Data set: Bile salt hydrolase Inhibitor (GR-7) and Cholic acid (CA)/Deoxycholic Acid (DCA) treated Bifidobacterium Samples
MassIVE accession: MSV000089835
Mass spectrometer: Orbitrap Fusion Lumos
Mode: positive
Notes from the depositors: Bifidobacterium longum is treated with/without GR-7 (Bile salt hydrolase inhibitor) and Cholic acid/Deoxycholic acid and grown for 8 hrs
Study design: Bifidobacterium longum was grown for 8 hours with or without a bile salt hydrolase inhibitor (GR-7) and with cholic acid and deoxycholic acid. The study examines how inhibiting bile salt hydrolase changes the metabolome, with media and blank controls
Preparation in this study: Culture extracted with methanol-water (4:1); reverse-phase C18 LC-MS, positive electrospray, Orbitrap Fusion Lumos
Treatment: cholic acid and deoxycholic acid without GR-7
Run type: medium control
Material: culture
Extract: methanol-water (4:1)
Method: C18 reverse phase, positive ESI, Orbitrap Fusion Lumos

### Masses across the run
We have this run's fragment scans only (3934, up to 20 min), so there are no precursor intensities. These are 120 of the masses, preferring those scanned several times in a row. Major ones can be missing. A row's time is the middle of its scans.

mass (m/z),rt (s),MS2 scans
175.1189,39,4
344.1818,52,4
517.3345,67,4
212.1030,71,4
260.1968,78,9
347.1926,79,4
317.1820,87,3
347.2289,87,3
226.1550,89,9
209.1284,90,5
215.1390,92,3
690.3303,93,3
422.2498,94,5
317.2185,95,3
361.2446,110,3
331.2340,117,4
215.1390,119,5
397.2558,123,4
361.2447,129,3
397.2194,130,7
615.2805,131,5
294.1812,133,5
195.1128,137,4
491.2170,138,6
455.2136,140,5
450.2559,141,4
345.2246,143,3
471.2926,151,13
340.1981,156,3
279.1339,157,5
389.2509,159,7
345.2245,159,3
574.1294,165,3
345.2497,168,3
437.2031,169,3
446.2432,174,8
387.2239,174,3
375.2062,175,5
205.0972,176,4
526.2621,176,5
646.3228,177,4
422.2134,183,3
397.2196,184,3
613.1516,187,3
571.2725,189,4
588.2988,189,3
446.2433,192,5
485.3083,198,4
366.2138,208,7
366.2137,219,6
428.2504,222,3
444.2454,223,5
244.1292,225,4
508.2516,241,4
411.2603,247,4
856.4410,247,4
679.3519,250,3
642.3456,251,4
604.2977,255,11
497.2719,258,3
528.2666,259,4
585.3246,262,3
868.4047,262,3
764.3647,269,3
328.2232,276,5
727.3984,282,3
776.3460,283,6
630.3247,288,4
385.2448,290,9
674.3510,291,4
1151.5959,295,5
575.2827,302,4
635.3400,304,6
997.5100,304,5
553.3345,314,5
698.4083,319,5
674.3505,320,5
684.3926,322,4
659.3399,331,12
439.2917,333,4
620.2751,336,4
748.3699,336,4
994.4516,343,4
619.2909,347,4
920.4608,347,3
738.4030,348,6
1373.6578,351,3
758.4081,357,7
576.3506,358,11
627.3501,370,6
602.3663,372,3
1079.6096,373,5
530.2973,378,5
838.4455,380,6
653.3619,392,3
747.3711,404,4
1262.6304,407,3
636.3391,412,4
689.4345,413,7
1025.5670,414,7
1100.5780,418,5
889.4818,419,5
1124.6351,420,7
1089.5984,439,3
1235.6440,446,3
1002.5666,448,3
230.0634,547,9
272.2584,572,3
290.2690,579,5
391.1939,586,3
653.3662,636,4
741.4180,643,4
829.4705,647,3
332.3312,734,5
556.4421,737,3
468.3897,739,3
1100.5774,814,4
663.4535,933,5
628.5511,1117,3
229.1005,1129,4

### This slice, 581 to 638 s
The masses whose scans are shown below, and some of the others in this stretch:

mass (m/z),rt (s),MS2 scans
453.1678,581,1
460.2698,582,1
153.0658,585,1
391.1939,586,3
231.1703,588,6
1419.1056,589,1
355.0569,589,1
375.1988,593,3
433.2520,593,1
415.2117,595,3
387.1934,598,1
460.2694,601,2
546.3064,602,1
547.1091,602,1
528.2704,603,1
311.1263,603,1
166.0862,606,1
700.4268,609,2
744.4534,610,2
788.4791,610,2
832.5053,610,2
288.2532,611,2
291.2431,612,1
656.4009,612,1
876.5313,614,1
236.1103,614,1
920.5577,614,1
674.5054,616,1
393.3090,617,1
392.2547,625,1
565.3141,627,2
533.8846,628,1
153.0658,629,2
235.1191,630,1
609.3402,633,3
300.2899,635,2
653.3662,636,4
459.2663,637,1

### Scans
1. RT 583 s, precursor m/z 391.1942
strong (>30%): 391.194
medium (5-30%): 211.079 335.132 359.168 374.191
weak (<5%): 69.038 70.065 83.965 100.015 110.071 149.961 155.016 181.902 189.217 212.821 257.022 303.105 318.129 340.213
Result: Losses from the precursor: CH4O to 359.168, C4H8 to 335.132. By mass alone: 110.071 C5H8N3+, 70.065 C4H8N+.

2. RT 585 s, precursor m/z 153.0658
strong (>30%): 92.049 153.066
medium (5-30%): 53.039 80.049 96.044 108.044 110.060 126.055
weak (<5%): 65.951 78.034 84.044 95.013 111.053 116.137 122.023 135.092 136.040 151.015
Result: [M+H]+ of C7H8N2O2; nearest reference Cn1ccc(=O)c(C(=N)O)c1, or a close isomer. Belongs to Pyridines and derivatives.
Peaks:
153.066 C7H9N2O2+ precursor
136.040 C7H6NO2+ (loss of NH3)
108.044 C6H6NO+ (loss of CH3NO)
95.013 C5H3O2+ (loss of C2H6N2)
92.049 C6H6N+ (loss of CH3NO2)
84.044 C4H6NO+ (loss of C3H3NO)
80.049 C5H6N+ (loss of C2H3NO2)
78.034 C5H4N+ (loss of C2H5NO2)
53.039 C4H5+

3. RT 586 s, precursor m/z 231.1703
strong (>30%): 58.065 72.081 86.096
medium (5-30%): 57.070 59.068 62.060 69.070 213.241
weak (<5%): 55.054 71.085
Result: C11H23N2O3+; most likely C11H22N2O3 as [M+H]+. No structure assigned. Likely class: Carboxylic acids and derivatives.
Peaks:
86.096 C5H12N+
72.081 C4H10N+
69.070 C5H9+
62.060 C2H8NO+
58.065 C3H8N+
57.070 C4H9+
55.054 C4H7+
Candidates for C11H22N2O3 [M+H]+, with the chance of each:
Leucylvaline, CC(C)CC(N)C(=O)NC(C(=O)O)C(C)C (0.08)
H-Ile-Val-OH, CCC(C)C(N)C(=O)NC(C(=O)O)C(C)C (0.05)
ValylIsoleucine, CCC(C)C(NC(=O)C(N)C(C)C)C(=O)O (0.04)
other (0.83)

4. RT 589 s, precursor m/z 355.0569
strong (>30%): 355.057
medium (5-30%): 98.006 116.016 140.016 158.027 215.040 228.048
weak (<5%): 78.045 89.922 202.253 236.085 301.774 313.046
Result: Losses from the precursor: C2H2O to 313.046. Ranked ion formulas (unconfirmed): C18H15N2O2S2+ 0.44; C12H16N2NaO7S+ 0.08.

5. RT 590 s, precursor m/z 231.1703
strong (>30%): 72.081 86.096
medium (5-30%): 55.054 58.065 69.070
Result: [M+H]+ of C11H22N2O3; a weak lead is H-Ile-Val-OH, CCC(C)C(N)C(=O)NC(C(=O)O)C(C)C or something close to it. Likely class: Carboxylic acids and derivatives.
Peaks:
86.096 C5H12N+
72.081 C4H10N+
69.070 C5H9+
58.065 C3H8N+
55.054 C4H7+
Candidates for C11H22N2O3 [M+H]+, with the chance of each:
H-Ile-Val-OH, CCC(C)C(N)C(=O)NC(C(=O)O)C(C)C (0.28)
Leucylvaline, CC(C)CC(N)C(=O)NC(C(=O)O)C(C)C (0.06)
other (0.66)

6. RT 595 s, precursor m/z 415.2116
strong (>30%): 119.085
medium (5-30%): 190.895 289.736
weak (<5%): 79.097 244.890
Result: Composition C24H31O6+; not identified further.
Peaks:
119.085 C9H11+

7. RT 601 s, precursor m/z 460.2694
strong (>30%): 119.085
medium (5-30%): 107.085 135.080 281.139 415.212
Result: Formula only (level 4): ion C26H38NO6+; adduct uncertain.
Peaks:
415.212 C24H31O6+ (loss of C2H7N)
281.139 C15H21O5+
135.080 C9H11O+
119.085 C9H11+
107.085 C8H11+

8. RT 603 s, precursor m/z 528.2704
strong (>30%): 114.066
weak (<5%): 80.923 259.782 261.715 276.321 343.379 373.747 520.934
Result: By mass alone: 114.066 C4H8N3O+. Ranked ion formulas (unconfirmed): C28H38N3O7+ 0.09.

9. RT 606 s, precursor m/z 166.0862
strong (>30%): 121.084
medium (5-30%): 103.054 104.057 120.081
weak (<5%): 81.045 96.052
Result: Composition C9H12NO2+; not identified further. Much of the strong signal is not assigned to this ion.

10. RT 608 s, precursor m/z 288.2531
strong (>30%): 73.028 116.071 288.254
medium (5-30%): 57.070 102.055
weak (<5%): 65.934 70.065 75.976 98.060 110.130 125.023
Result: Composition C16H34NO3+; not identified further.
Peaks:
288.254 C16H34NO3+ precursor
116.071 C5H10NO2+
102.055 C4H8NO2+
98.060 C5H8NO+
73.028 C3H5O2+
70.065 C4H8N+
57.070 C4H9+

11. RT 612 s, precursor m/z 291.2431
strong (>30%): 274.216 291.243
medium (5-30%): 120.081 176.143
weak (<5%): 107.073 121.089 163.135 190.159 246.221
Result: C18H31N2O+; most likely C18H30N2O as [M+H]+. No structure assigned. Likely class: Pyridines and derivatives.
Peaks:
291.243 C18H31N2O+ precursor
274.216 C18H28NO+ (loss of NH3)
246.221 C17H28N+ (loss of CH3NO)
190.159 C13H20N+
176.143 C12H18N+
163.135 C11H17N+•
120.081 C8H10N+

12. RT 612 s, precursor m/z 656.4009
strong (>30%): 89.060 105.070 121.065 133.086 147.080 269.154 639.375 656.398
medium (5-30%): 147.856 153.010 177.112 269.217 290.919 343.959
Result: C34H58NO11+; most likely C34H54O11 as [M+NH4]+. No structure assigned.
Peaks:
656.398 C34H58NO11+ precursor
639.375 C34H55O11+ (loss of NH3)
269.154 C18H21O2+
177.112 C8H17O4+
147.080 C10H11O+
133.086 C6H13O3+
121.065 C8H9O+
105.070 C8H9+
89.060 C4H9O2+
Candidates for C34H54O11 [M+NH4]+, with the chance of each:
CC(c1ccccc1)c1ccc(OCCOCCOCCOCCOCCOCCOCCOCCOCCOCCO)cc1 (in silico) (0.11)
other (0.89)

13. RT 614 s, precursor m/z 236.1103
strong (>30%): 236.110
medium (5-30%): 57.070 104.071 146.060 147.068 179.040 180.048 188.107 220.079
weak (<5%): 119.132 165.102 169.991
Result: C13H18NOS+; most likely C13H17NOS as [M+H]+. No structure assigned.
Peaks:
236.110 C13H18NOS+ precursor
220.079 C12H14NOS+ (loss of CH4)
188.107 C12H14NO+ (loss of CH4S)
180.048 C9H10NOS+ (loss of C4H8)
179.040 C9H9NOS+•
147.068 C9H9NO+•
146.060 C9H8NO+ (loss of C4H10S)
57.070 C4H9+

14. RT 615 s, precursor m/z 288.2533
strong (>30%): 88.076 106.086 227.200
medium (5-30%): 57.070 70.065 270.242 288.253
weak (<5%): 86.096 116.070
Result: Neutral formula C16H33NO3 ([M+H]+); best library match Lauryl diethanolamide, SMILES CCCCCCCCCCCC(=O)N(CCO)CCO. Chain, branch and double-bond positions are not determined. Belongs to Lipids and lipid-like molecules / Fatty Acyls.
Peaks:
288.253 C16H34NO3+ precursor
270.242 C16H32NO2+ (loss of H2O)
227.200 C14H27O2+ (loss of C2H7NO)
106.086 C4H12NO2+
88.076 C4H10NO+
70.065 C4H8N+
57.070 C4H9+

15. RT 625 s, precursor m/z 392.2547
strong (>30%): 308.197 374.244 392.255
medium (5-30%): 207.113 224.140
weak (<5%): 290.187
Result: Composition C21H34N3O4+; not identified further. Likely class: Benzene and substituted derivatives.
Peaks:
392.255 C21H34N3O4+ precursor
374.244 C21H32N3O3+ (loss of H2O)
308.197 C16H26N3O3+ (loss of C5H8O)
290.187 C16H24N3O2+
224.140 C11H18N3O2+
207.113 C11H15N2O2+

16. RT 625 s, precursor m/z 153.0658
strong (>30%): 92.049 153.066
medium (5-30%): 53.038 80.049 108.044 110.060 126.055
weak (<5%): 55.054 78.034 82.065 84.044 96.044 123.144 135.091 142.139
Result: [M+H]+ of C7H8N2O2, probably N1-Methyl-4-pyridone-3-carboxamide, Cn1ccc(=O)c(C(N)=O)c1. Likely class: Pyridines and derivatives.
Peaks:
153.066 C7H9N2O2+ precursor
126.055 C6H8NO2+ (loss of HCN)
110.060 C6H8NO+ (loss of HNCO)
108.044 C6H6NO+ (loss of CH3NO)
96.044 C5H6NO+ (loss of C2H3NO)
92.049 C6H6N+ (loss of CH3NO2)
84.044 C4H6NO+ (loss of C3H3NO)
82.065 C5H8N+ (loss of C2HNO2)
80.049 C5H6N+ (loss of C2H3NO2)
78.034 C5H4N+ (loss of C2H5NO2)
55.054 C4H7+ (loss of C3H2N2O2)
53.038 C4H5+
Candidates for C7H8N2O2 [M+H]+, with the chance of each:
N1-Methyl-4-pyridone-3-carboxamide, Cn1ccc(=O)c(C(N)=O)c1 (0.76)
N1-Methyl-2-pyridone-5-carboxamide, Cn1cc(C(N)=O)ccc1=O (0.19)
other (0.05)

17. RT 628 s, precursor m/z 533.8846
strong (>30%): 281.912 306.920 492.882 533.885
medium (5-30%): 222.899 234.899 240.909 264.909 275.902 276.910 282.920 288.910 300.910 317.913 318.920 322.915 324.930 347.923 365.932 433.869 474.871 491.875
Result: Likely inorganic or metal-containing ion.

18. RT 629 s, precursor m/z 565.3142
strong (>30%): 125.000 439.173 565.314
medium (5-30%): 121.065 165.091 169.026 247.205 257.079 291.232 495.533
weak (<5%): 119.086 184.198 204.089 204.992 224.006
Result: Ion formula probably C27H50O10P+.
Peaks:
565.314 C27H50O10P+ precursor
439.173 C18H32O10P+
291.232 C19H31O2+
257.079 C8H18O7P+
247.205 C17H27O+
169.026 C4H10O5P+
165.091 C10H13O2+
125.000 C2H6O4P+
121.065 C8H9O+
119.086 C9H11+
Candidates for C27H49O10P [M+H]+, with the chance of each:
CCCCCCCCCc1ccccc1OCCOCCOCCOCCOCCOCCOP(=O)(O)O (0.10)
CCCCCCCCCc1ccc(OCCOCCOCCOCCOCCOCCOP(=O)(O)O)cc1 (0.05)
other (0.85)

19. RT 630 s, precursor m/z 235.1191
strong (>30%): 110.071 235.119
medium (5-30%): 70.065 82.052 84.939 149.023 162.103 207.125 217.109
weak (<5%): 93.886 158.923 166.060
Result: Likely Cyclo(his-pro), O=C1C(Cc2cnc[nH]2)N=C(O)C2CCCN12 or a close isomer (C11H14N4O2, [M+H]+). Likely class: Carboxylic acids and derivatives.
Peaks:
235.119 C11H15N4O2+ precursor
217.109 C11H13N4O+ (loss of H2O)
207.125 C10H15N4O+ (loss of CO)
166.060 C7H8N3O2+ (loss of C4H7N)
162.103 C9H12N3+ (loss of C2H3NO2)
110.071 C5H8N3+
70.065 C4H8N+
Candidates for C11H14N4O2 [M+H]+, with the chance of each:
Cyclo(his-pro), O=C1C(Cc2cnc[nH]2)N=C(O)C2CCCN12 (0.41)
other (0.59)

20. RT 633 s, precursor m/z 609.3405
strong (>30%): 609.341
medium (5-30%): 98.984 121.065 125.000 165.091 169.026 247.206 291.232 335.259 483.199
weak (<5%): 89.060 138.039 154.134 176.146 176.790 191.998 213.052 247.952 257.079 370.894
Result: By mass alone: 165.091 C10H13O2+, 154.134 C8H16N3+, 121.065 C8H9O+, 89.060 C4H9O2+. Often a marker: 89.060 (polyethylene glycol unit); isomers are possible.

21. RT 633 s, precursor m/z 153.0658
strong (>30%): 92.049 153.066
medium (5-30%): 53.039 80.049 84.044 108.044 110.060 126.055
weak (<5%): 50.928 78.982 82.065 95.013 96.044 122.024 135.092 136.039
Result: Level 3: C7H8N2O2 | [M+H]+ | n1(C)ccc(=O)c(C(=N)O)c1 or isomer. (Pyridines and derivatives).
Peaks:
153.066 C7H9N2O2+ precursor
136.039 C7H6NO2+ (loss of NH3)
108.044 C6H6NO+ (loss of CH3NO)
95.013 C5H3O2+ (loss of C2H6N2)
92.049 C6H6N+ (loss of CH3NO2)
84.044 C4H6NO+ (loss of C3H3NO)
80.049 C5H6N+ (loss of C2H3NO2)
53.039 C4H5+

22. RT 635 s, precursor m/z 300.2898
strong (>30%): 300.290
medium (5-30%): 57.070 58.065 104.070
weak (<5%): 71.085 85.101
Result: Composition C18H38NO2+; not identified further.
Peaks:
300.290 C18H38NO2+ precursor
104.070 C4H10NO2+
85.101 C6H13+
71.085 C5H11+
58.065 C3H8N+
57.070 C4H9+
Candidates, with the chance of each:
laurcetium, CCCCCCCCCCCC[N+](C)(C)CC(=O)OCC as [M]+ (0.06)
carboxymethyl-dimethyl-tetradecylazanium, CCCCCCCCCCCCCC[N+](C)(C)CC(=O)O as [M+H]+ (0.04)
other (0.90)

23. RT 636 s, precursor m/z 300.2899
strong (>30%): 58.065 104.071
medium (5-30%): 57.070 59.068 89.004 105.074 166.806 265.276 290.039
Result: Composition C18H38NO2+; not identified further.
Peaks:
104.071 C4H10NO2+
58.065 C3H8N+
57.070 C4H9+
Candidates, with the chance of each:
laurcetium, CCCCCCCCCCCC[N+](C)(C)CC(=O)OCC as [M]+ (0.06)
carboxymethyl-dimethyl-tetradecylazanium, CCCCCCCCCCCCCC[N+](C)(C)CC(=O)O as [M+H]+ (0.04)
other (0.90)

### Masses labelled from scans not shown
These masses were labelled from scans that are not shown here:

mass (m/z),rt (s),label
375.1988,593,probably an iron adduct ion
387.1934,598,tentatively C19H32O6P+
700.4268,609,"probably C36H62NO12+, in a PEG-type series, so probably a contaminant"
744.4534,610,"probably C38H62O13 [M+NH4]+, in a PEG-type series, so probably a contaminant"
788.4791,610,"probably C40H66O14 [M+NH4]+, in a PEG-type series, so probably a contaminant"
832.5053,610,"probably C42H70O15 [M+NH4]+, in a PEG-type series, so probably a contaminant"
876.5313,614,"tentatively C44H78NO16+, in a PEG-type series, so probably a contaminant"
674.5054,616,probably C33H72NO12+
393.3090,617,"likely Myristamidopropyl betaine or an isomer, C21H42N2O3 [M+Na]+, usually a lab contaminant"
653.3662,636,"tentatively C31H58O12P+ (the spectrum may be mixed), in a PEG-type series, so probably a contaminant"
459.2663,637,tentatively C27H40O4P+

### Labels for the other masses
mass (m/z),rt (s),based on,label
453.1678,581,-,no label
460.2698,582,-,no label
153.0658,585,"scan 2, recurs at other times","tentatively Cn1ccc(=O)c(C(=N)O)c1 or an isomer, C7H8N2O2 [M+H]+ (perhaps background, or a peak's tail)"
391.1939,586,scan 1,no label
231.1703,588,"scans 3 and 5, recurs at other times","tentatively H-Ile-Val-OH or an isomer, C11H22N2O3 [M+H]+ (perhaps background, or a peak's tail)"
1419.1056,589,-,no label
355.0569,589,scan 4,no label
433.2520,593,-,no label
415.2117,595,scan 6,C24H31O6+
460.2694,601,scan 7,C26H38NO6+
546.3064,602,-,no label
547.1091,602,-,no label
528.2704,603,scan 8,no label
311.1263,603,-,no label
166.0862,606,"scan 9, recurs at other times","probably C9H12NO2+ (the spectrum may be mixed) (perhaps background, or a peak's tail)"
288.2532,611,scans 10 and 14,"putatively Lauryl diethanolamide or an isomer, C16H33NO3 [M+H]+, usually a lab contaminant"
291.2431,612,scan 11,probably C18H30N2O [M+H]+
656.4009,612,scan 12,"probably C34H54O11 [M+NH4]+, in a PEG-type series, so probably a contaminant"
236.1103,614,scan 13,probably C13H17NOS [M+H]+
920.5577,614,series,"probably a PEG-type polymer or detergent, one of a series with steps of C2H4O"
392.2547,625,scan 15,C21H34N3O4+
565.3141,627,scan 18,"tentatively C27H50O10P+, in a PEG-type series, so probably a contaminant"
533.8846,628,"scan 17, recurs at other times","probably an inorganic or metal-containing ion (perhaps background, or a peak's tail)"
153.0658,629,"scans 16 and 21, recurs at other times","likely N1-Methyl-4-pyridone-3-carboxamide, C7H8N2O2 [M+H]+ (perhaps background, or a peak's tail)"
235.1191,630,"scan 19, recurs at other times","likely Cyclo(his-pro) or an isomer, C11H14N4O2 [M+H]+ (perhaps background, or a peak's tail)"
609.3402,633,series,"probably a PEG-type polymer or detergent, one of a series with steps of C2H4O"
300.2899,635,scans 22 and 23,C18H38NO2+